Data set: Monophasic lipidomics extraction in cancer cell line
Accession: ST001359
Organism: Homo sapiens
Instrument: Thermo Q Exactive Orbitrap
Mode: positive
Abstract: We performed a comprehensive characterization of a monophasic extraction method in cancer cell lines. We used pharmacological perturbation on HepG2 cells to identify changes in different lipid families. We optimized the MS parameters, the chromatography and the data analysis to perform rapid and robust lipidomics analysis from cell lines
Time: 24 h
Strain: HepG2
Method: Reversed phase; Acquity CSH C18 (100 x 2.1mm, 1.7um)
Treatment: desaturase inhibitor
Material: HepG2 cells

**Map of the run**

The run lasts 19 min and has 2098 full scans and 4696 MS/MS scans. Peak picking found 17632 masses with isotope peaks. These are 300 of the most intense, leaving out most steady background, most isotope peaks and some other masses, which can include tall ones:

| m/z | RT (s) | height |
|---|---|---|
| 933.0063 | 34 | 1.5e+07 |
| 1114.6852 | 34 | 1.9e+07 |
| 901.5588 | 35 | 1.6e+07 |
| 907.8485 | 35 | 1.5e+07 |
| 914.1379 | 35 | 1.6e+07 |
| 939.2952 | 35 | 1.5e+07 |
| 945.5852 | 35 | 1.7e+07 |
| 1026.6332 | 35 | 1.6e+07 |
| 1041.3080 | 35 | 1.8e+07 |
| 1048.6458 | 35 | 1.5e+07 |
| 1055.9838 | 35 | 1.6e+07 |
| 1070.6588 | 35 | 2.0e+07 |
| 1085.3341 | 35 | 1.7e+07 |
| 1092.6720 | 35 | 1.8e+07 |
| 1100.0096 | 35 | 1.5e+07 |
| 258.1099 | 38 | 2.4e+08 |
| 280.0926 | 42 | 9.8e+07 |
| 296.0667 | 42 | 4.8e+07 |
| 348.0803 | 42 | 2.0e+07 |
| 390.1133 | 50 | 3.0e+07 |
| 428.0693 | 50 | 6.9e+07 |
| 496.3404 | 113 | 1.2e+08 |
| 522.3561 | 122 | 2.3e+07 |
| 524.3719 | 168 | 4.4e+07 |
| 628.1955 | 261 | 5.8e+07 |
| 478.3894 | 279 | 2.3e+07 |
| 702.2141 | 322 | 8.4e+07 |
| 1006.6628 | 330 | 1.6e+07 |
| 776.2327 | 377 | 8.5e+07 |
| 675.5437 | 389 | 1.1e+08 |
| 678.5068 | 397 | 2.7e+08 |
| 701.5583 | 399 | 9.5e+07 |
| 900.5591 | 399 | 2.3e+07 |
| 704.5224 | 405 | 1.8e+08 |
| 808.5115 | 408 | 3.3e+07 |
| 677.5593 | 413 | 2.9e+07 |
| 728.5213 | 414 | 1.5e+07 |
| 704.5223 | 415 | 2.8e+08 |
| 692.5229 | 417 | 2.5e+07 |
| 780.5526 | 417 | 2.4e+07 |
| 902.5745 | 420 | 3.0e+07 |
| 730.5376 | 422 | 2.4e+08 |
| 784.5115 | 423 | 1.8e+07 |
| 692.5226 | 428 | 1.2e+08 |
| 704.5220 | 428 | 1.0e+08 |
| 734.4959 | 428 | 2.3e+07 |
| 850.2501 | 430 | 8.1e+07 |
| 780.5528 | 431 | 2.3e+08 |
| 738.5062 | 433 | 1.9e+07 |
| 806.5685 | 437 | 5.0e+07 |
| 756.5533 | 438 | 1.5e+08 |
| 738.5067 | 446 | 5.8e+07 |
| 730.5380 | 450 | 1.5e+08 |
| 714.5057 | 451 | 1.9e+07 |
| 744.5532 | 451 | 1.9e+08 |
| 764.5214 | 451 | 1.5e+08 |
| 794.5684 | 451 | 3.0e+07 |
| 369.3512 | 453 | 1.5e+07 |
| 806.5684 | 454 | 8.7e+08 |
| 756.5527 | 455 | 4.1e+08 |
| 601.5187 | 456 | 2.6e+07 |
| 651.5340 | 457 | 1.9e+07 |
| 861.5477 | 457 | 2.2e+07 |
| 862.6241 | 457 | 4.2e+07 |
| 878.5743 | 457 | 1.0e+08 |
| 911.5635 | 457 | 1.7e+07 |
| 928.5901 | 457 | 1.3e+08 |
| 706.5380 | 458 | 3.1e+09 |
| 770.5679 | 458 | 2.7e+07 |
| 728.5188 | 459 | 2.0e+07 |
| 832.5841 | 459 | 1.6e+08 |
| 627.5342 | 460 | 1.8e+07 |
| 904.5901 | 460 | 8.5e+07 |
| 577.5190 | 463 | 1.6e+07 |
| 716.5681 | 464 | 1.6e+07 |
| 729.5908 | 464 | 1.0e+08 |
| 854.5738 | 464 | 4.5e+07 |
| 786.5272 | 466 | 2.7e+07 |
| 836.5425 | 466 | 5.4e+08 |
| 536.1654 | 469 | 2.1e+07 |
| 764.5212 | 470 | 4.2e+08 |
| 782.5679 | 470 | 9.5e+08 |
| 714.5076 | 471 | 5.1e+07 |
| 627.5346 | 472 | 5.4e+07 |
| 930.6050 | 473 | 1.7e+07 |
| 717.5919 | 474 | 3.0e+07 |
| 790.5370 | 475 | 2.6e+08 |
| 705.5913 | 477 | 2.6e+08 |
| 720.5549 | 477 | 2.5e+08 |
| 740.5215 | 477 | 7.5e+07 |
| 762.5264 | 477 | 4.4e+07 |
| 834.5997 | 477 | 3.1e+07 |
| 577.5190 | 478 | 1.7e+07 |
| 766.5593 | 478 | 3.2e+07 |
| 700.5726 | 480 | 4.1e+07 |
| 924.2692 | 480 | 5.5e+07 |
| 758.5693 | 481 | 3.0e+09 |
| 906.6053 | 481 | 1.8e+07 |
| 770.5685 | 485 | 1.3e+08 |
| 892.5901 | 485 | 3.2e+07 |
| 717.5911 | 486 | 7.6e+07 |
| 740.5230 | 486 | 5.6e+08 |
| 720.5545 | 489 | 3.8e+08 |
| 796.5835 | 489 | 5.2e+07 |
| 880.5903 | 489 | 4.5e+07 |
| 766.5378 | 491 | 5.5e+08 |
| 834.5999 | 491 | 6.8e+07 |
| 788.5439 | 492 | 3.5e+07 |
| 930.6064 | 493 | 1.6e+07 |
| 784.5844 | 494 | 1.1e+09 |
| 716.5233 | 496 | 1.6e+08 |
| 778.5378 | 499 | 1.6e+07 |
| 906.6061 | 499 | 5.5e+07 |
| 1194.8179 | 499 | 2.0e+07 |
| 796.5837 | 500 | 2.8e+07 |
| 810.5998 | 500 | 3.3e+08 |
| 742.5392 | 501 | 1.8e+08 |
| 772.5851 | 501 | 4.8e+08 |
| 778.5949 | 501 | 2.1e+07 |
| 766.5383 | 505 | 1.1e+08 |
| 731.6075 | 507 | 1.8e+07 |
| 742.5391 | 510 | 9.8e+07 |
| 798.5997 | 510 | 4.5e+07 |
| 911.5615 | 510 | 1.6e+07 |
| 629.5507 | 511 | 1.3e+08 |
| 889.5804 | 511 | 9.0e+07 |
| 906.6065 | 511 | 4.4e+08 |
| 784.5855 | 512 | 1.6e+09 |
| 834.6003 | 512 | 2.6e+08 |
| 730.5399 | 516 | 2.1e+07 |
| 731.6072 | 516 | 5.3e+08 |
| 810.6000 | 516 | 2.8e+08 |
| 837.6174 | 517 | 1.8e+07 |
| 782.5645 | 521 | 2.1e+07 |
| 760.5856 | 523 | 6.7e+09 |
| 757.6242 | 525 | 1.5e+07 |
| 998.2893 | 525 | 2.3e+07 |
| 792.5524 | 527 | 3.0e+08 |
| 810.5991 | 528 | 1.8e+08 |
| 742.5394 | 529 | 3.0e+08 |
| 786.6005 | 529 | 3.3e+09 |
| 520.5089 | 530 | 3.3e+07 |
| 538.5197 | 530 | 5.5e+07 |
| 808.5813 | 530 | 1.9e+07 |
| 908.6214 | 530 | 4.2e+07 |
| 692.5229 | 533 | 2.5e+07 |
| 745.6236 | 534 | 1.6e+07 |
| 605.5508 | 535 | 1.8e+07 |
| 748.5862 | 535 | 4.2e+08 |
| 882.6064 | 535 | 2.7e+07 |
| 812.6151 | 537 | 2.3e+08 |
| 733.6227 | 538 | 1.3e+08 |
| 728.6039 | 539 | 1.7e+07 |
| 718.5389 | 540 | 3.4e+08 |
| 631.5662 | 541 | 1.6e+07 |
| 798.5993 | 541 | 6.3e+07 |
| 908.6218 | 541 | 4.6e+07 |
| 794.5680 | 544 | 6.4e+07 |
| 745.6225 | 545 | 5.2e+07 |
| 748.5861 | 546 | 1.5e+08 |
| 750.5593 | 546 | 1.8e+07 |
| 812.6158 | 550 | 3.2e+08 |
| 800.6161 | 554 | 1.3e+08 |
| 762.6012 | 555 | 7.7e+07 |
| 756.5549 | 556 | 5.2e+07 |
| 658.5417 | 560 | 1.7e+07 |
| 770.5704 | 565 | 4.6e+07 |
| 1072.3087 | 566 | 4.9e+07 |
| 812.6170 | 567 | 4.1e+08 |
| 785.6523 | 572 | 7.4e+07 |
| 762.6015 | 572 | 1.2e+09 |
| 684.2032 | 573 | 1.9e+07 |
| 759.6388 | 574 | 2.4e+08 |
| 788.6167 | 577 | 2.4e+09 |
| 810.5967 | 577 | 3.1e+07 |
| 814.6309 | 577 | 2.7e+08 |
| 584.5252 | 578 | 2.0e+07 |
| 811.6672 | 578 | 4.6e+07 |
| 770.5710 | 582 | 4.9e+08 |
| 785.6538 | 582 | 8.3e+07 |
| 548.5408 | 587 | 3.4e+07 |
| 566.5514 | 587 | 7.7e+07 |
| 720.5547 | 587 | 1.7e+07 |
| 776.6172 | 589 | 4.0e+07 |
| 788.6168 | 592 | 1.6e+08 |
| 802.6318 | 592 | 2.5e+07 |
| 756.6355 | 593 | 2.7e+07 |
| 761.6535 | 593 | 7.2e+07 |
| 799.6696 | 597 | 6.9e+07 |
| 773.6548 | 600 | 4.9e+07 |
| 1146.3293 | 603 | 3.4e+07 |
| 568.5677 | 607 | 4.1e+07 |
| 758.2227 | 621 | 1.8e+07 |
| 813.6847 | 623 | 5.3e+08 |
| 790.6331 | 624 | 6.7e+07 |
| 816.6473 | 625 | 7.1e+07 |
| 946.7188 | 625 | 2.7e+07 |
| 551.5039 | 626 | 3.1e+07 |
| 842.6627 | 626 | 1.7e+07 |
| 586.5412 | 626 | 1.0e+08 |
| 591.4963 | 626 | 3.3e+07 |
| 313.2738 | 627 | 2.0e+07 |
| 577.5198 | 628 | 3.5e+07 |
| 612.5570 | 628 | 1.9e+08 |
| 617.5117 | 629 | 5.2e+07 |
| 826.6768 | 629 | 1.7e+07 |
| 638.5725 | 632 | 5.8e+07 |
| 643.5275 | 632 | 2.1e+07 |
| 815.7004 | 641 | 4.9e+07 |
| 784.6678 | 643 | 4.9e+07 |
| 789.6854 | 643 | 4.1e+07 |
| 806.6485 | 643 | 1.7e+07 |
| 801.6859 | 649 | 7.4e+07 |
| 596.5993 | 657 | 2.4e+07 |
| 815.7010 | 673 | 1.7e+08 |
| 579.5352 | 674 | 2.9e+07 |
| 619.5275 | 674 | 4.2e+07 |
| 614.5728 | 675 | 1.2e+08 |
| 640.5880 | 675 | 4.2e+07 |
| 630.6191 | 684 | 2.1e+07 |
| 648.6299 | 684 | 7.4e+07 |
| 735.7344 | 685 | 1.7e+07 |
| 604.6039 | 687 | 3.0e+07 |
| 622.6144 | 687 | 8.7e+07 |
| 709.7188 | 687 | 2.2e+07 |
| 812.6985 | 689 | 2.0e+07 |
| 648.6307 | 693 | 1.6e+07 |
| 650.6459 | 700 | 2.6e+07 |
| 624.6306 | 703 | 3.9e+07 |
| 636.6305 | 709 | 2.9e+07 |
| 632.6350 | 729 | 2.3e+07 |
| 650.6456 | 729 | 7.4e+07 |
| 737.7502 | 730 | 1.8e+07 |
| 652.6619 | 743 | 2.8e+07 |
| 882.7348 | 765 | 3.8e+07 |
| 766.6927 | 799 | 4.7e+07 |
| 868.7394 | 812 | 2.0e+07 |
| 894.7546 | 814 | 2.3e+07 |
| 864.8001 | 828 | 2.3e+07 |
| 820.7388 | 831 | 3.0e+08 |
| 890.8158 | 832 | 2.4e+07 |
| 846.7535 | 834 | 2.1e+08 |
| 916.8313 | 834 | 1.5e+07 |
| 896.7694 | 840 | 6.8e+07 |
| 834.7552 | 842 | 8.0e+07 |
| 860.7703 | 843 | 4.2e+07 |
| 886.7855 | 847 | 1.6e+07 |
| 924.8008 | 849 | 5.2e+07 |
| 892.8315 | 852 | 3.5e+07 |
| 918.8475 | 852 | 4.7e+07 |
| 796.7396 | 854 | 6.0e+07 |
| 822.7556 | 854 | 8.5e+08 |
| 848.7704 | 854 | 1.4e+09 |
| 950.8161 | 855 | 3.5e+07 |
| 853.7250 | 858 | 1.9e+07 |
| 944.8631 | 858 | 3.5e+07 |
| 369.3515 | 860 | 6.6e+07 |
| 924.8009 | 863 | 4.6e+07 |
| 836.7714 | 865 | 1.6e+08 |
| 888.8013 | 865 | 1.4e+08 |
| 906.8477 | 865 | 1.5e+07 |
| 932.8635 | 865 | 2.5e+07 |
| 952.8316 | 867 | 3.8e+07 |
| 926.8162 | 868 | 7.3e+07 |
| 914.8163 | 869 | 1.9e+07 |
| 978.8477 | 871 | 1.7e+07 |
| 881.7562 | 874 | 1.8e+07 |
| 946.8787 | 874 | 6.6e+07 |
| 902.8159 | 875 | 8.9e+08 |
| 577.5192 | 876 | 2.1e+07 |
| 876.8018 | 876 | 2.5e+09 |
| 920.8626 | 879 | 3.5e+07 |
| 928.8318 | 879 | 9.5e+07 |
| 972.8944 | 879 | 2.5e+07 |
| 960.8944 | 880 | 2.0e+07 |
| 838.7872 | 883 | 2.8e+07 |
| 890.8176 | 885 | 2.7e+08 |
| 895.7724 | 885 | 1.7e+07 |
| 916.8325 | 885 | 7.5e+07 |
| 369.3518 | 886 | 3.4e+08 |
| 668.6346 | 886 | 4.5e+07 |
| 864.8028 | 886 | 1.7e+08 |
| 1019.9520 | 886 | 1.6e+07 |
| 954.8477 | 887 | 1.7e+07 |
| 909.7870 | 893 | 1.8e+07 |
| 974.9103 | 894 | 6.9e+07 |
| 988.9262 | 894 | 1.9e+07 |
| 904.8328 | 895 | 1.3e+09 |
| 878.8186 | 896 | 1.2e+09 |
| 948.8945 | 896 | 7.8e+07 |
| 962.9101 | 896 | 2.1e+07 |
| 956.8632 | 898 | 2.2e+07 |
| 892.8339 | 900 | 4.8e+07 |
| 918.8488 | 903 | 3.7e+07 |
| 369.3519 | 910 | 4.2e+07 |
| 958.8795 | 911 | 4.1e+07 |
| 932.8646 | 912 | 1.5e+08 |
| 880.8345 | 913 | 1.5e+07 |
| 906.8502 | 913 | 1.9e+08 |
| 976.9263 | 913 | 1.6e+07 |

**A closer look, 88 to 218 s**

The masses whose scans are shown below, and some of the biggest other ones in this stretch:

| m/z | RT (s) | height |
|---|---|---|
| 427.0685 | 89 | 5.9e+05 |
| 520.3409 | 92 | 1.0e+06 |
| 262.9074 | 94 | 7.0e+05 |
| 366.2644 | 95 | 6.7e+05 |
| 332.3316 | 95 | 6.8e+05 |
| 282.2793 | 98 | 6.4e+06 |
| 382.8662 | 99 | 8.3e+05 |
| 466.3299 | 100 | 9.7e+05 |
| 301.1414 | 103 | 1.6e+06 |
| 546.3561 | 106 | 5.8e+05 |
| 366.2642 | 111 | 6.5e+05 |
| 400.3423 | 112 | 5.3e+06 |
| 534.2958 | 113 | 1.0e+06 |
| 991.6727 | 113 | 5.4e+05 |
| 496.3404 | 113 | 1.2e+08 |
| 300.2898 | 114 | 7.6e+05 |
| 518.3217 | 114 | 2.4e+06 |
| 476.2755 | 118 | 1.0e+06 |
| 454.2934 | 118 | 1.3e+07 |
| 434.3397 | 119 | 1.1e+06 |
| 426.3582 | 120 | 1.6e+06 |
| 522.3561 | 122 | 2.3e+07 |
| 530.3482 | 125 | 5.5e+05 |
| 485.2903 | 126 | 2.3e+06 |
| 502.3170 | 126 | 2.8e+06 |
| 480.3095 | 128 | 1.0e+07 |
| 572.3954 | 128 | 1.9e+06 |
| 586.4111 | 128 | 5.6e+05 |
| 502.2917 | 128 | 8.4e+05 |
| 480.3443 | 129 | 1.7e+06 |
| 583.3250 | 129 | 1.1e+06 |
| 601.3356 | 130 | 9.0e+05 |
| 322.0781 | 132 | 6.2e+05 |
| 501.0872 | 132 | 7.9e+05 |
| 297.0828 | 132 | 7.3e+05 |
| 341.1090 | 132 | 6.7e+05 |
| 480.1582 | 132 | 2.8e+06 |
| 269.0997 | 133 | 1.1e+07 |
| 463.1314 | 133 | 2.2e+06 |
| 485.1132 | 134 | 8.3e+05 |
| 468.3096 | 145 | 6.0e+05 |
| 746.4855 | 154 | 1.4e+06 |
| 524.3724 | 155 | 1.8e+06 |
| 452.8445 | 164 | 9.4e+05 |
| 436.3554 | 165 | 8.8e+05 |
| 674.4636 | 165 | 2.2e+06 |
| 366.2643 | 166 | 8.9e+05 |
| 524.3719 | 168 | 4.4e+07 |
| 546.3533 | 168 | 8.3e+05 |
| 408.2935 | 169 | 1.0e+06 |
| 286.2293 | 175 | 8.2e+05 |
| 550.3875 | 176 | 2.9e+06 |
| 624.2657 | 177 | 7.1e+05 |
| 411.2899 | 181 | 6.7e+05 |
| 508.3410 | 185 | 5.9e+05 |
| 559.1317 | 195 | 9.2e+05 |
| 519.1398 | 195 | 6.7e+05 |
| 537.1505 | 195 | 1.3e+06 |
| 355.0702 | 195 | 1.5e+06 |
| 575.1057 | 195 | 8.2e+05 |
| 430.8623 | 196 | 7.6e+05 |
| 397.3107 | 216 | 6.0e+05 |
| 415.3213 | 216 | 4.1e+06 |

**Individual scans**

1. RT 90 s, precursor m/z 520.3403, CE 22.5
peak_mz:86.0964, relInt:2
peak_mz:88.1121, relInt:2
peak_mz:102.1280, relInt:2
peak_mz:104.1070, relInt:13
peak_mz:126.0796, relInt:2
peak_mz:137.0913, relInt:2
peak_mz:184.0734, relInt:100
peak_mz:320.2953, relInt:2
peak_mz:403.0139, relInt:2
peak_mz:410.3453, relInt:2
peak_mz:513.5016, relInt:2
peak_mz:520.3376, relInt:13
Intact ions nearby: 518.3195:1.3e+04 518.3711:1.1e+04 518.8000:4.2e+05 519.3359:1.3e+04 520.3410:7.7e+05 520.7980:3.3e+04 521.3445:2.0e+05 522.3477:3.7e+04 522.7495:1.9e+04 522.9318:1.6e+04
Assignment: Fragments are those of a lysophosphatidylcholine. Mass fits LPC 18:2, C26H50NO7P, as [M+H]+.
Peaks:
- 104.1070 = C5H14NO+
- 184.0734 = C5H15NO4P+
- 520.3376 = C26H51NO7P+ precursor

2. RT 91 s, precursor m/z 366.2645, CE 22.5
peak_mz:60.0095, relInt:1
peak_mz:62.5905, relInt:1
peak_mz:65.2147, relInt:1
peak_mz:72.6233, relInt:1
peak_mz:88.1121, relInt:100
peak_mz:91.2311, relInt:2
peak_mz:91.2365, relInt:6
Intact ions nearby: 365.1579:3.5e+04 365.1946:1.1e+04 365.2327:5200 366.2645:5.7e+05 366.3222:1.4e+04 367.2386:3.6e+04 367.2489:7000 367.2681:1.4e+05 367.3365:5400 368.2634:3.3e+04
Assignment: Ion formula probably C21H36NO4+. This scan alone may not settle the call.
Possible structures for C21H32O4 [M+NH4]+ (probability):
- CC(=O)C1(O)CCC2C3CCC4CC(O)CCC4(C)C3C(=O)CC21C, p=0.11
- not listed, p=0.89
Peaks:
- 88.1121 = C5H14N+

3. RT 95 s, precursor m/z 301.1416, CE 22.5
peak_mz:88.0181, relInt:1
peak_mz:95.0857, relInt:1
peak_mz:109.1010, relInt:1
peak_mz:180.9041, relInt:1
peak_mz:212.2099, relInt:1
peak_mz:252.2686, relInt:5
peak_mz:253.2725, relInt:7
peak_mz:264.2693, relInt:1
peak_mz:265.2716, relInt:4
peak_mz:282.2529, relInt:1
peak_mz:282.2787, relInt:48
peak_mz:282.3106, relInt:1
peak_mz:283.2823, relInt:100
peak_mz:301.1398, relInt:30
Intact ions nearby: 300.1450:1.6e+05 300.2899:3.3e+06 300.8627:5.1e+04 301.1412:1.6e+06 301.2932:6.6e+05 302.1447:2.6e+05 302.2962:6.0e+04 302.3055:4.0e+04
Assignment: Composition C16H22NaO4+; not identified further. Another ion of the same compound would help confirm this. Much of the strong signal is not assigned to this ion.

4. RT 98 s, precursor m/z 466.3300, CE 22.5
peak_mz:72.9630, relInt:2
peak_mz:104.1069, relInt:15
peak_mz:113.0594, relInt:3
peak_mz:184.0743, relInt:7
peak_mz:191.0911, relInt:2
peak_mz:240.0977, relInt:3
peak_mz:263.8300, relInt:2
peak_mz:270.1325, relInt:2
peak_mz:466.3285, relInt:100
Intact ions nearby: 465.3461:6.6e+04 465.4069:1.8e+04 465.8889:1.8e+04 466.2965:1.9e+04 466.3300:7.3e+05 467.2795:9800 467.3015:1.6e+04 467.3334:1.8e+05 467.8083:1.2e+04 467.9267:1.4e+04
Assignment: A weak lead: LPC O-15:1, C23H48NO6P, [M+H]+.
Peaks:
- 104.1069 = C5H14NO+
- 113.0594 = C6H9O2+
- 184.0743 = C5H15NO4P+
- 466.3285 = C23H49NO6P+ precursor

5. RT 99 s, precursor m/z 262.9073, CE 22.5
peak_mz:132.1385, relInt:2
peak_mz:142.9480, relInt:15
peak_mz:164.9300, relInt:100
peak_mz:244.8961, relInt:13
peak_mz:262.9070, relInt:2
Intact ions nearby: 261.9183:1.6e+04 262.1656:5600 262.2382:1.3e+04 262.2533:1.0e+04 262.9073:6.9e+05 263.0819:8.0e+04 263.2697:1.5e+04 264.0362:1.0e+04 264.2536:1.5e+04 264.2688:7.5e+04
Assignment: Likely inorganic or metal-containing ion.

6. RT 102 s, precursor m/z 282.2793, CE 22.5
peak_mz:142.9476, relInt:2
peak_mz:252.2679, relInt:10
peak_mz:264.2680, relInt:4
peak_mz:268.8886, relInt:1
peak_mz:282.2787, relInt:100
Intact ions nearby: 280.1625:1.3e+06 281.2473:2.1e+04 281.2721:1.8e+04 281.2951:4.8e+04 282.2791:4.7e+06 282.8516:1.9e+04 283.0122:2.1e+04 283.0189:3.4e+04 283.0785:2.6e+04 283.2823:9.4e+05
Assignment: Composition C18H36NO+; not identified further.
Peaks:
- 252.2679 = C17H34N+
- 264.2680 = C18H34N+
- 282.2787 = C18H36NO+ precursor

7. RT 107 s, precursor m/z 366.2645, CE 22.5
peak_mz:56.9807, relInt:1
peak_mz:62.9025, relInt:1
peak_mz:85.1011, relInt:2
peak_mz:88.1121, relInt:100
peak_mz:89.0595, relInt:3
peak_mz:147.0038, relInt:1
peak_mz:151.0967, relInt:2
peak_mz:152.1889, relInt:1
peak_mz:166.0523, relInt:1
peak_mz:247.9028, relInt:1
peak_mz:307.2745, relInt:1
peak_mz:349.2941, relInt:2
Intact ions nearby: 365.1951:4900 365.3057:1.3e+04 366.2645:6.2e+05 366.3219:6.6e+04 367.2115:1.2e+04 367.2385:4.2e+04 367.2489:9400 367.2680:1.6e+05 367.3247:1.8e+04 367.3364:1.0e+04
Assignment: Ion formula probably C21H36NO4+.
Possible structures for C21H35NO4 [M+H]+ (probability):
- CCCCCCCCCCCCNC(Cc1ccc(O)c(O)c1)C(=O)O, p=0.07
- not listed, p=0.93
Peaks:
- 88.1121 = C5H14N+

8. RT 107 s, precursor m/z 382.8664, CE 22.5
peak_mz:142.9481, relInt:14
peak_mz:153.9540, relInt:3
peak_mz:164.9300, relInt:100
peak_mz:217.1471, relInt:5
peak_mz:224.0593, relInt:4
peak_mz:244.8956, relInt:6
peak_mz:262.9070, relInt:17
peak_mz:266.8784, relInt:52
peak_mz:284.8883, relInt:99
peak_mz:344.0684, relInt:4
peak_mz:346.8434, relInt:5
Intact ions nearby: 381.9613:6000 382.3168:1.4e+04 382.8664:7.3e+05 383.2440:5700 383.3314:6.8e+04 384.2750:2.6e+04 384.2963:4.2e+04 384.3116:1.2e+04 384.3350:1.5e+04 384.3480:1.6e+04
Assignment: Likely inorganic or metal-containing ion.

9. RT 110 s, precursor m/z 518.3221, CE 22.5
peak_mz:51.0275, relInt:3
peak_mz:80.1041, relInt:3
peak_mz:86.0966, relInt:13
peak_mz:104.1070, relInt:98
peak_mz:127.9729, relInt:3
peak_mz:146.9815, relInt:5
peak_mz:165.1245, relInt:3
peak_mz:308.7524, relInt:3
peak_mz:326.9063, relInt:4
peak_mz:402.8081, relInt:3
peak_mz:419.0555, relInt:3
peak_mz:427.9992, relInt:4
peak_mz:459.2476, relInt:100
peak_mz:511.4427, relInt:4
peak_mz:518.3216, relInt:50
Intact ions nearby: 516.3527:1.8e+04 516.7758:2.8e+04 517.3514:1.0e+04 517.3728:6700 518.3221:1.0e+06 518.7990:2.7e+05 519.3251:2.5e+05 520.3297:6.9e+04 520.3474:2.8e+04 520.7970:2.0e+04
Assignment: Probably LPC 16:0, C24H50NO7P, as [M+Na]+.
Peaks:
- 86.0966 = C5H12N+
- 104.1070 = C5H14NO+
- 146.9815 = C2H5NaO4P+
- 459.2476 = C21H41NaO7P+
- 518.3216 = C24H50NNaO7P+ precursor

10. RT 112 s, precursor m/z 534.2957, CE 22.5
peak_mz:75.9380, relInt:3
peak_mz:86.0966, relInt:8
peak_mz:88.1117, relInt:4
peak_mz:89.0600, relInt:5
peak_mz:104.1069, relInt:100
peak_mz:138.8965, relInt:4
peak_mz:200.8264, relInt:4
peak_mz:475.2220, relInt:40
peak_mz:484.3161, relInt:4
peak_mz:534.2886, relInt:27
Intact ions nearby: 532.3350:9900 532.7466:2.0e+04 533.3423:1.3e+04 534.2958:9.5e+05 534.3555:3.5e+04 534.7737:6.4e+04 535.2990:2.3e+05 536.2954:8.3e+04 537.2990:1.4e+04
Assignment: Elutes with scan 9, and the two masses fit one molecule, C24H50NO7P, as [M+Na]+ there and [M+K]+ here. Probably LPC 16:0, C24H50NO7P, as [M+K]+.
Peaks:
- 86.0966 = C5H12N+
- 88.1117 = C5H14N+
- 104.1069 = C5H14NO+
- 475.2220 = C21H41KO7P+

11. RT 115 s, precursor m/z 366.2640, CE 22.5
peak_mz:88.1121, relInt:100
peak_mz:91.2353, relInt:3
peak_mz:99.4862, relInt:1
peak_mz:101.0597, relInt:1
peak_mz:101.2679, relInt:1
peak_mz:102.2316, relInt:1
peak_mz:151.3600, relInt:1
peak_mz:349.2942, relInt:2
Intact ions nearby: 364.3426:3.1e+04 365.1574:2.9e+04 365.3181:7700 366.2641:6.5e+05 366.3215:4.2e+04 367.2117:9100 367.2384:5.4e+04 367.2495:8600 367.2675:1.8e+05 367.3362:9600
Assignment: Ion formula probably C21H36NO4+.
Peaks:
- 88.1121 = C5H14N+

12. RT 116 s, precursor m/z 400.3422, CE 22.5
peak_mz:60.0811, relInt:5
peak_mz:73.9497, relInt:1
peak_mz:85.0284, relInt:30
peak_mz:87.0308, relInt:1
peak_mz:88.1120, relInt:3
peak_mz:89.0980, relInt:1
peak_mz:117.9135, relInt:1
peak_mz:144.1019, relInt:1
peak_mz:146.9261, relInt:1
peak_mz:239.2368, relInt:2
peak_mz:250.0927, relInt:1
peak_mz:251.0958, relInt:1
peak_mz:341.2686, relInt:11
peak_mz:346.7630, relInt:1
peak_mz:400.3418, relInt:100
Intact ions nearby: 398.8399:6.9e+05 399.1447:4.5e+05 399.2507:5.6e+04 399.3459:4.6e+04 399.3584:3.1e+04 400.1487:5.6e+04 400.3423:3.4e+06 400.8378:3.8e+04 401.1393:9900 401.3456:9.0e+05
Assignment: Composition C23H46NO4+; not identified further.
Peaks:
- 60.0811 = C3H10N+
- 85.0284 = C4H5O2+
- 88.1120 = C5H14N+
- 239.2368 = C16H31O+
- 341.2686 = C20H37O4+
- 400.3418 = C23H46NO4+ precursor

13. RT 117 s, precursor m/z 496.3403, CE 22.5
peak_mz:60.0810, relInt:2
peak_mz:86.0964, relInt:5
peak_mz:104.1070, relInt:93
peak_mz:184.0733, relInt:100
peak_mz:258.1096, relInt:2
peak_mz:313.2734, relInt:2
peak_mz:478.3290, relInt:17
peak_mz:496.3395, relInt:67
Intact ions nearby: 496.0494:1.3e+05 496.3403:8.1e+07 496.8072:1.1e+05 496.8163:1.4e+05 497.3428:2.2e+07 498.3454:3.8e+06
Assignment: Elutes with scan 9, and together they fit one molecule, C24H50NO7P, as [M+Na]+ there and [M+H]+ here. Fragments are those of a lysophosphatidylcholine. Mass fits LPC 16:0, C24H50NO7P, as [M+H]+. The spectrum gives chain length, not branching or attachment site.
Peaks:
- 86.0964 = C5H12N+
- 104.1070 = C5H14NO+
- 184.0733 = C5H15NO4P+
- 478.3290 = C24H49NO6P+
- 496.3395 = C24H51NO7P+ precursor

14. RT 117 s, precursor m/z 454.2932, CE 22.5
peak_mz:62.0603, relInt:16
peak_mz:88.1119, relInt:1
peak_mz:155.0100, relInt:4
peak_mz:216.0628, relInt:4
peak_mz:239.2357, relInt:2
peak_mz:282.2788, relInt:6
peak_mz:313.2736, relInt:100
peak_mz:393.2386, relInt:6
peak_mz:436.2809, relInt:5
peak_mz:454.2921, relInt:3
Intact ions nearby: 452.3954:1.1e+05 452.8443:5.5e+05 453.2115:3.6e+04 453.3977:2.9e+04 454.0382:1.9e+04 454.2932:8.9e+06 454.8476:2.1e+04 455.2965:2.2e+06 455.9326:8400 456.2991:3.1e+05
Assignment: Fragments are those of a lysophosphatidylethanolamine. Mass fits LPE 16:0, C21H44NO7P, as [M+H]+. Branching and the place of the chain on the backbone are not determined.
Peaks:
- 62.0603 = C2H8NO+
- 155.0100 = C3H8O5P+
- 282.2788 = C18H36NO+
- 313.2736 = C19H37O3+
- 393.2386 = C19H38O6P+
- 436.2809 = C21H43NO6P+
- 454.2921 = C21H45NO7P+ precursor

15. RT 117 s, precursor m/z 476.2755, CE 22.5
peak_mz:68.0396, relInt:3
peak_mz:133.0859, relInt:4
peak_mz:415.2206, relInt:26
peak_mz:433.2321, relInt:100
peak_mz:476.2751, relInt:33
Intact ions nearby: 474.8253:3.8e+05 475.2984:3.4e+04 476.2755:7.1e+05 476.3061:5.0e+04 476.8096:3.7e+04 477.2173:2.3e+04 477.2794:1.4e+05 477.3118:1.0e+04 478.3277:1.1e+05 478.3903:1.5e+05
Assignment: Comes out with scan 14, and the two masses fit one molecule, C21H44NO7P, as [M+H]+ there and [M+Na]+ here. A weak lead: LPE 16:0, C21H44NO7P, [M+Na]+.
Peaks:
- 133.0859 = C6H13O3+
- 415.2206 = C19H37NaO6P+
- 433.2321 = C19H39NaO7P+
- 476.2751 = C21H44NNaO7P+ precursor

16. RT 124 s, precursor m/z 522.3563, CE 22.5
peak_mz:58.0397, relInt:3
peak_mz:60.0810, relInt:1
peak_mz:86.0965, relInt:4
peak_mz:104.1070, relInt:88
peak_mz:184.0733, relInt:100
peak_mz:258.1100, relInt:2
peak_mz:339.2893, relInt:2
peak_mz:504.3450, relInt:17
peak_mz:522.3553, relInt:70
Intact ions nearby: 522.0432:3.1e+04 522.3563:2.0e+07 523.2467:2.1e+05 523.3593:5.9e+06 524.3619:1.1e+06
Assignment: Lipid: LPC 18:1 (C26H52NO7P, [M+H]+).
Peaks:
- 86.0965 = C5H12N+
- 104.1070 = C5H14NO+
- 184.0733 = C5H15NO4P+
- 504.3450 = C26H51NO6P+
- 522.3553 = C26H53NO7P+ precursor

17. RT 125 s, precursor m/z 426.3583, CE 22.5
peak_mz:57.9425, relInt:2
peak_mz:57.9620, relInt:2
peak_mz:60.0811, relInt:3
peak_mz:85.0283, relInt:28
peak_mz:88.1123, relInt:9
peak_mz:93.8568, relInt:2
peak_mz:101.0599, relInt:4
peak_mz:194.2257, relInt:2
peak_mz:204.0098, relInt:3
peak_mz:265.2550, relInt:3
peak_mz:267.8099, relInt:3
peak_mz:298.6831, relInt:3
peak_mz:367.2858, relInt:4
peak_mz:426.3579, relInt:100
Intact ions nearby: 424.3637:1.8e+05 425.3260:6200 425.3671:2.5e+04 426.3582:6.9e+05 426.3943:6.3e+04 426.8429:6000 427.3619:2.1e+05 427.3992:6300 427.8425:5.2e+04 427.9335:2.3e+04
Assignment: Level 3: CAR 18:1 | C25H47NO4 | [M+H]+.
Peaks:
- 60.0811 = C3H10N+
- 85.0283 = C4H5O2+
- 88.1123 = C5H14N+
- 101.0599 = C5H9O2+
- 367.2858 = C22H39O4+
- 426.3579 = C25H48NO4+ precursor

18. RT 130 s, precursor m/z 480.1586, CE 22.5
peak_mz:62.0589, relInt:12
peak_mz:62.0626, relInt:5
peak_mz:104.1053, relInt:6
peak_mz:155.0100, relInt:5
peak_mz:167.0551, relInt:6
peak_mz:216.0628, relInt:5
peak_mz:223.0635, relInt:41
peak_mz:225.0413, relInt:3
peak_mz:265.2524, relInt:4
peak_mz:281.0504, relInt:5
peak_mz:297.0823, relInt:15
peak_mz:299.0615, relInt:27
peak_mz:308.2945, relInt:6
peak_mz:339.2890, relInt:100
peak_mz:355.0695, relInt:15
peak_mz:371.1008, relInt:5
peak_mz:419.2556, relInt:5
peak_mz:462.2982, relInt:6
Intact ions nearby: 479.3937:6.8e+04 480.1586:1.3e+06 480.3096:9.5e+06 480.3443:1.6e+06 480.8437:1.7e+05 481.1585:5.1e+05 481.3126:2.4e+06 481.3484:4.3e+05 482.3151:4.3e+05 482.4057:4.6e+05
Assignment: Likely metal adduct ion. The spectrum may be mixed.

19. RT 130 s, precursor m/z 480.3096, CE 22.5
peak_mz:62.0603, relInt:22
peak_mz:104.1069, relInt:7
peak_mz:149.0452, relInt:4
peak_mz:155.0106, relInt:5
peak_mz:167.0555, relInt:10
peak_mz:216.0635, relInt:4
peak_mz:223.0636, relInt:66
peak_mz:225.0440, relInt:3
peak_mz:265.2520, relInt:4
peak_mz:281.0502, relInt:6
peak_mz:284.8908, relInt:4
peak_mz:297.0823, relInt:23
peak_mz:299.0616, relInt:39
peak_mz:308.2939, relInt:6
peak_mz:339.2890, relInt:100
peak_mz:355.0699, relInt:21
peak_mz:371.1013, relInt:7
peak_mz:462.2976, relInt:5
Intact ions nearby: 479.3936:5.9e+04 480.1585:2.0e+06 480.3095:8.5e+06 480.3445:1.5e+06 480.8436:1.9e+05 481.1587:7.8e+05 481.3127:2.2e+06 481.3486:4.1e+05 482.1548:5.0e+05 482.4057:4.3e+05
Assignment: Lipid: LPE 18:1 (C23H46NO7P, [M+H]+).
Peaks:
- 62.0603 = C2H8NO+
- 155.0106 = C3H8O5P+
- 216.0635 = C5H15NO6P+
- 265.2520 = C18H33O+
- 308.2939 = C20H38NO+
- 339.2890 = C21H39O3+
- 462.2976 = C23H45NO6P+

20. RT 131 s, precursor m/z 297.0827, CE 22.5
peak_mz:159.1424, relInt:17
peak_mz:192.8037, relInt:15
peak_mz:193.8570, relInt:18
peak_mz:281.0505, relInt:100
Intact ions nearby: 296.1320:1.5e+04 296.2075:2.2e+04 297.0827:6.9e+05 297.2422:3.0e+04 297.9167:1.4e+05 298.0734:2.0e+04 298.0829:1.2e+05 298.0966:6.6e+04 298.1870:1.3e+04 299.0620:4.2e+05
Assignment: Likely Fluzinamide, CNC(=O)N1CC(Oc2cccc(C(F)(F)F)c2)C1 (C12H13F3N2O2, [M+Na]+).
Peaks:
- 281.0505 = C11H9F3N2NaO2+

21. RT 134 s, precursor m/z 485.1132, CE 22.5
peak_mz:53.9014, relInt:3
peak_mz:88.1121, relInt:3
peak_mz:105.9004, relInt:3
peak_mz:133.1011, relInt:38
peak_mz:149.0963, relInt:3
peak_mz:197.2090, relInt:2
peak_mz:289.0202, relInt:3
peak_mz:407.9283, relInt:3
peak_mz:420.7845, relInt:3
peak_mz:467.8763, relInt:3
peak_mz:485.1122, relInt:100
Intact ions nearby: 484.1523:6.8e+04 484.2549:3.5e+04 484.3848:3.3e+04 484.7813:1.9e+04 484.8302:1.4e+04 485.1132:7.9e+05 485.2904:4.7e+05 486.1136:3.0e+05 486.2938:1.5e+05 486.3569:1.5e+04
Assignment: Composition C23H21F3N2NaO3S+; not identified further. Another ion of the same compound would help confirm this.
Peaks:
- 88.1121 = C5H14N+
- 133.1011 = C10H13+
- 485.1122 = C23H21F3N2NaO3S+ precursor

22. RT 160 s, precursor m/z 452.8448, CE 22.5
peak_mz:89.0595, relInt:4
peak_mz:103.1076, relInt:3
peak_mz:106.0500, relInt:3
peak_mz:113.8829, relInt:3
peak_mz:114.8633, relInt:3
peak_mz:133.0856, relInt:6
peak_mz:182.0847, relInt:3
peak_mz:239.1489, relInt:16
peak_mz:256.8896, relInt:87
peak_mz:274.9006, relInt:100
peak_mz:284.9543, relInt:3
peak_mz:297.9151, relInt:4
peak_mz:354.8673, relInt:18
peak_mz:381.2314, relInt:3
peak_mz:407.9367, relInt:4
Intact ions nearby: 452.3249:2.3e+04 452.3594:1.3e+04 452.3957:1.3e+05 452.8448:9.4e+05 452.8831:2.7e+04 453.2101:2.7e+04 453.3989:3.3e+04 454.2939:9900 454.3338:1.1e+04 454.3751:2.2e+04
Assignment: Likely inorganic or metal-containing ion.

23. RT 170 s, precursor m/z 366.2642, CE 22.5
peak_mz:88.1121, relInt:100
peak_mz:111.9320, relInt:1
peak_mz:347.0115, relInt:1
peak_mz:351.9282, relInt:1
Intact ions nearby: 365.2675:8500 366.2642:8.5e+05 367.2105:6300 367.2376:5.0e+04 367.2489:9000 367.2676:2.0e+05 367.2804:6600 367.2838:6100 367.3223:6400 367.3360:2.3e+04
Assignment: Composition C21H36NO4+; not identified further.
Possible structures for C21H32O4 [M+NH4]+ (probability):
- CC(=O)C1(O)CCC2C3CCC4CC(O)CCC4(C)C3C(=O)CC21C, p=0.12
- not listed, p=0.88
Peaks:
- 88.1121 = C5H14N+

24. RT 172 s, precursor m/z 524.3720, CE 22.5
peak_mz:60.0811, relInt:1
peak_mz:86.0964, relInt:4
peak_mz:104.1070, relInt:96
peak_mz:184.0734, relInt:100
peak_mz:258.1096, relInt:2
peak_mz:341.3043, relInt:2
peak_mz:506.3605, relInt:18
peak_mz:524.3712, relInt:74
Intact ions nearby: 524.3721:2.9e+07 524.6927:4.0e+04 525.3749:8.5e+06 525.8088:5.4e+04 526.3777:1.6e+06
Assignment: lysophosphatidylcholine; LPC 18:0; C26H54NO7P; [M+H]+. The spectrum gives chain length, not branching or attachment site.
Peaks:
- 104.1070 = C5H14NO+
- 184.0734 = C5H15NO4P+
- 506.3605 = C26H53NO6P+
- 524.3712 = C26H55NO7P+ precursor

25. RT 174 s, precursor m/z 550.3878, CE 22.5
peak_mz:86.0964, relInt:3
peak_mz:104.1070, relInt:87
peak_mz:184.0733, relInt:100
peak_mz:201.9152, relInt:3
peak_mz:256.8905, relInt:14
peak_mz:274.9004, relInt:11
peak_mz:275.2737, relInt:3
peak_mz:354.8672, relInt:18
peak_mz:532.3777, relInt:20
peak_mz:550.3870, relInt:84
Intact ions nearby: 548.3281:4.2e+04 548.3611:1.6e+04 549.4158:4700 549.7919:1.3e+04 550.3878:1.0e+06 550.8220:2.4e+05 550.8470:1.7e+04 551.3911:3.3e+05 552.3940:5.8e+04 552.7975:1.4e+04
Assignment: [M+H]+ of LPC 20:1, C28H56NO7P (rule-based lipid annotation).
Peaks:
- 104.1070 = C5H14NO+
- 184.0733 = C5H15NO4P+
- 532.3777 = C28H55NO6P+
- 550.3870 = C28H57NO7P+ precursor

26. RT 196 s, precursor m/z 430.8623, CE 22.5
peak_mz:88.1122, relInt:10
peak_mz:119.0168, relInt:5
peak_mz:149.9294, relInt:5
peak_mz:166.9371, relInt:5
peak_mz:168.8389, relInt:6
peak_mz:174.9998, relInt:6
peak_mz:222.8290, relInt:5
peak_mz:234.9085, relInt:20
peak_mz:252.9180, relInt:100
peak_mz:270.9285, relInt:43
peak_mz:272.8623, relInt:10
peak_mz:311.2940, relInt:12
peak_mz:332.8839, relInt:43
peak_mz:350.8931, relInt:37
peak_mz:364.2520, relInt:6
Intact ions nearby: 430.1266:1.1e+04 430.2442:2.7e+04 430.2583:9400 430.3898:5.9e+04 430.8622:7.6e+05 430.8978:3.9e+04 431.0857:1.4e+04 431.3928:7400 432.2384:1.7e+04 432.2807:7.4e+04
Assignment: Likely inorganic or metal-containing ion.

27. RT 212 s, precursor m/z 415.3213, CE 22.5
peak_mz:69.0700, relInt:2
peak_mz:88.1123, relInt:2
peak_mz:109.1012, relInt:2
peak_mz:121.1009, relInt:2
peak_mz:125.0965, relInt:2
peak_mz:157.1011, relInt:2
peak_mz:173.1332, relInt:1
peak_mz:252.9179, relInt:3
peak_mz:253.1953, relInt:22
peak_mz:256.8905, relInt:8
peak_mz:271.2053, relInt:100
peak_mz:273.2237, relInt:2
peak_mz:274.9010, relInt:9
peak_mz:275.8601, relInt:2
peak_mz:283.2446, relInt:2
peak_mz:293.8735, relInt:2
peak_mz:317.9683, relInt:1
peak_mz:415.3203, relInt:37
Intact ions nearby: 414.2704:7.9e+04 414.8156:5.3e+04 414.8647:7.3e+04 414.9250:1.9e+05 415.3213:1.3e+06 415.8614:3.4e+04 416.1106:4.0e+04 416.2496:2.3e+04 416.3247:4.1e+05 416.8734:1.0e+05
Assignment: C27H42O3, [M+H]+: diosgenin or an isomer (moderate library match). C1C2OC3(CCC(C)CO3)C(C)C2C2(C)CCC3C(CC=C4CC(O)CCC43C)C12.
Peaks:
- 109.1012 = C8H13+
- 121.1009 = C9H13+
- 157.1011 = C12H13+
- 253.1953 = C19H25+
- 271.2053 = C19H27O+
- 415.3203 = C27H43O3+ precursor

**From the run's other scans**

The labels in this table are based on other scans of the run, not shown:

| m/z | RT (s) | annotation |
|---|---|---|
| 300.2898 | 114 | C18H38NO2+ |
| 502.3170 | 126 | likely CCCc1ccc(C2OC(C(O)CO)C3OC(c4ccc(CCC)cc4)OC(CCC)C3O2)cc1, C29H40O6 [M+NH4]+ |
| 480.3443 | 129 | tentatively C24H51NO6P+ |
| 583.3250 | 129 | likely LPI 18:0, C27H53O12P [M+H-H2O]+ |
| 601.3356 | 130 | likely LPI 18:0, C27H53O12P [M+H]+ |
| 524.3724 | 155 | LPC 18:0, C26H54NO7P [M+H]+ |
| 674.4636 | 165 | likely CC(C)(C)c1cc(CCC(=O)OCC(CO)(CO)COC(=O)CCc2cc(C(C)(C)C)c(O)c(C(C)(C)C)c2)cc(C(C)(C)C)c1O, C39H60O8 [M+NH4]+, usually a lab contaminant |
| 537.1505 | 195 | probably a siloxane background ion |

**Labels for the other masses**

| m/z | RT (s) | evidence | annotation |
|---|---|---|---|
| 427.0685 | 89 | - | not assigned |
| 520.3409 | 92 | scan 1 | LPC 18:2, C26H50NO7P [M+H]+ |
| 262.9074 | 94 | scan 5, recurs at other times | probably an inorganic or metal-containing ion (perhaps background, or a peak's tail) |
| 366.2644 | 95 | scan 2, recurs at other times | tentatively C21H36NO4+ (perhaps background, or a peak's tail) |
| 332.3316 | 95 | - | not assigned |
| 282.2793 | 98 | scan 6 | C18H36NO+ |
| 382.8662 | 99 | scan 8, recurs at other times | probably an inorganic or metal-containing ion (perhaps background, or a peak's tail) |
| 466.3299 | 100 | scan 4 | tentatively LPC O-15:1, C23H48NO6P [M+H]+ |
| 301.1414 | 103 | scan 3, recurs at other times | probably C16H22NaO4+ (the spectrum may be mixed) (perhaps background, or a peak's tail) |
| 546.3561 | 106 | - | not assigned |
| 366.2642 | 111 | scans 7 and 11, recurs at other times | tentatively C21H36NO4+ (perhaps background, or a peak's tail) |
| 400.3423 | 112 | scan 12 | C23H46NO4+ |
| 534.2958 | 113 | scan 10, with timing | probably [M+K]+ of the molecule that gives 496.3404 (LPC 16:0) |
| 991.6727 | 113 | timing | probably [2M+H]+ of the molecule that gives 496.3404 (LPC 16:0) |
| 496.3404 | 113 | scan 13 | LPC 16:0, C24H50NO7P [M+H]+ |
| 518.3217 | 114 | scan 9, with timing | probably [M+Na]+ of the molecule that gives 496.3404 (LPC 16:0) |
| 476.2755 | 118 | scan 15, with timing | probably [M+Na]+ of the molecule that gives 454.2934 (LPE 16:0) |
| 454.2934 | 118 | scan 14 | LPE 16:0, C21H44NO7P [M+H]+ |
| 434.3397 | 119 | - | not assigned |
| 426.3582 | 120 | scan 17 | CAR 18:1, C25H47NO4 [M+H]+ |
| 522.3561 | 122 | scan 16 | LPC 18:1, C26H52NO7P [M+H]+ |
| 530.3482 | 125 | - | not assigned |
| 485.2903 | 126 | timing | probably [M+H]+ of the molecule that gives 502.3170 (C29H40O6) |
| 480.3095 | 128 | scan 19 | LPE 18:1, C23H46NO7P [M+H]+ |
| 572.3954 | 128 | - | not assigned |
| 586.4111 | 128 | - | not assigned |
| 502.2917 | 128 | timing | probably [M+Na]+ of the molecule that gives 480.3095 (LPE 18:1) |
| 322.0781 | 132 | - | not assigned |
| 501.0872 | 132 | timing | probably [M+K]+ of the molecule that gives 485.1132 (C23H21F3N2O3S) |
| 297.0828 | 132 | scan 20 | likely Fluzinamide, C12H13F3N2O2 [M+Na]+ |
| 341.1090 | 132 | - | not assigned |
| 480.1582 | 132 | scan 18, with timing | probably [M+NH4]+ of the molecule that gives 485.1132 (C23H21F3N2O3S) |
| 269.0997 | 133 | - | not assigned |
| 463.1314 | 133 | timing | probably [M+H]+ of the molecule that gives 485.1132 (C23H21F3N2O3S) |
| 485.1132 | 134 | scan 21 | probably C23H21F3N2NaO3S+, which with 463.1314, 480.1582 and 501.0872 fits [M+Na]+ of C23H21F3N2O3S |
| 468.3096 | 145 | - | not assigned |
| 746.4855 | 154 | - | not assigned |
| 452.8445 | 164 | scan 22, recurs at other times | probably an inorganic or metal-containing ion (perhaps background, or a peak's tail) |
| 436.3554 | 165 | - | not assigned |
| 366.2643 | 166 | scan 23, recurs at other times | C21H36NO4+ (perhaps background, or a peak's tail) |
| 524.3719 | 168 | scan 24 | LPC 18:0, C26H54NO7P [M+H]+ |
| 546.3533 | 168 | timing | probably [M+Na]+ of the molecule that gives 524.3719 (LPC 18:0) |
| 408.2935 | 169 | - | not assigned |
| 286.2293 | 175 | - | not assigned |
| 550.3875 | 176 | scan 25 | LPC 20:1, C28H56NO7P [M+H]+ |
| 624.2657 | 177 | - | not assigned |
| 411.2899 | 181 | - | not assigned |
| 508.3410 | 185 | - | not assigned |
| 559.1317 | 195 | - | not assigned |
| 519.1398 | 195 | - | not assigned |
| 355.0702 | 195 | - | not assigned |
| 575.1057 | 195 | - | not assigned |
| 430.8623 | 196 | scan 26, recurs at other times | probably an inorganic or metal-containing ion (perhaps background, or a peak's tail) |
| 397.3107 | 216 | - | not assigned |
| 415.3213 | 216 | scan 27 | tentatively diosgenin or an isomer, C27H42O3 [M+H]+ |

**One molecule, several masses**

- At 113 s, 4 masses probably come from one molecule, LPC 16:0 (C24H50NO7P): 496.3404 [M+H]+, 518.3217 [M+Na]+, 534.2958 [M+K]+ and 991.6727 [2M+H]+.
- At 118 s, 2 masses probably come from one molecule, LPE 16:0 (C21H44NO7P): 454.2934 [M+H]+ and 476.2755 [M+Na]+.
- At 126 s, 2 masses probably come from one molecule, likely CCCc1ccc(C2OC(C(O)CO)C3OC(c4ccc(CCC)cc4)OC(CCC)C3O2)cc1 (C29H40O6): 502.3170 [M+NH4]+ and 485.2903 [M+H]+.
- At 128 s, 2 masses probably come from one molecule, LPE 18:1 (C23H46NO7P): 480.3095 [M+H]+ and 502.2917 [M+Na]+.
- At 134 s, 4 masses probably come from one molecule, C23H21F3N2O3S: 485.1132 [M+Na]+, 463.1314 [M+H]+, 480.1582 [M+NH4]+ and 501.0872 [M+K]+.
- At 168 s, 2 masses probably come from one molecule, LPC 18:0 (C26H54NO7P): 524.3719 [M+H]+ and 546.3533 [M+Na]+.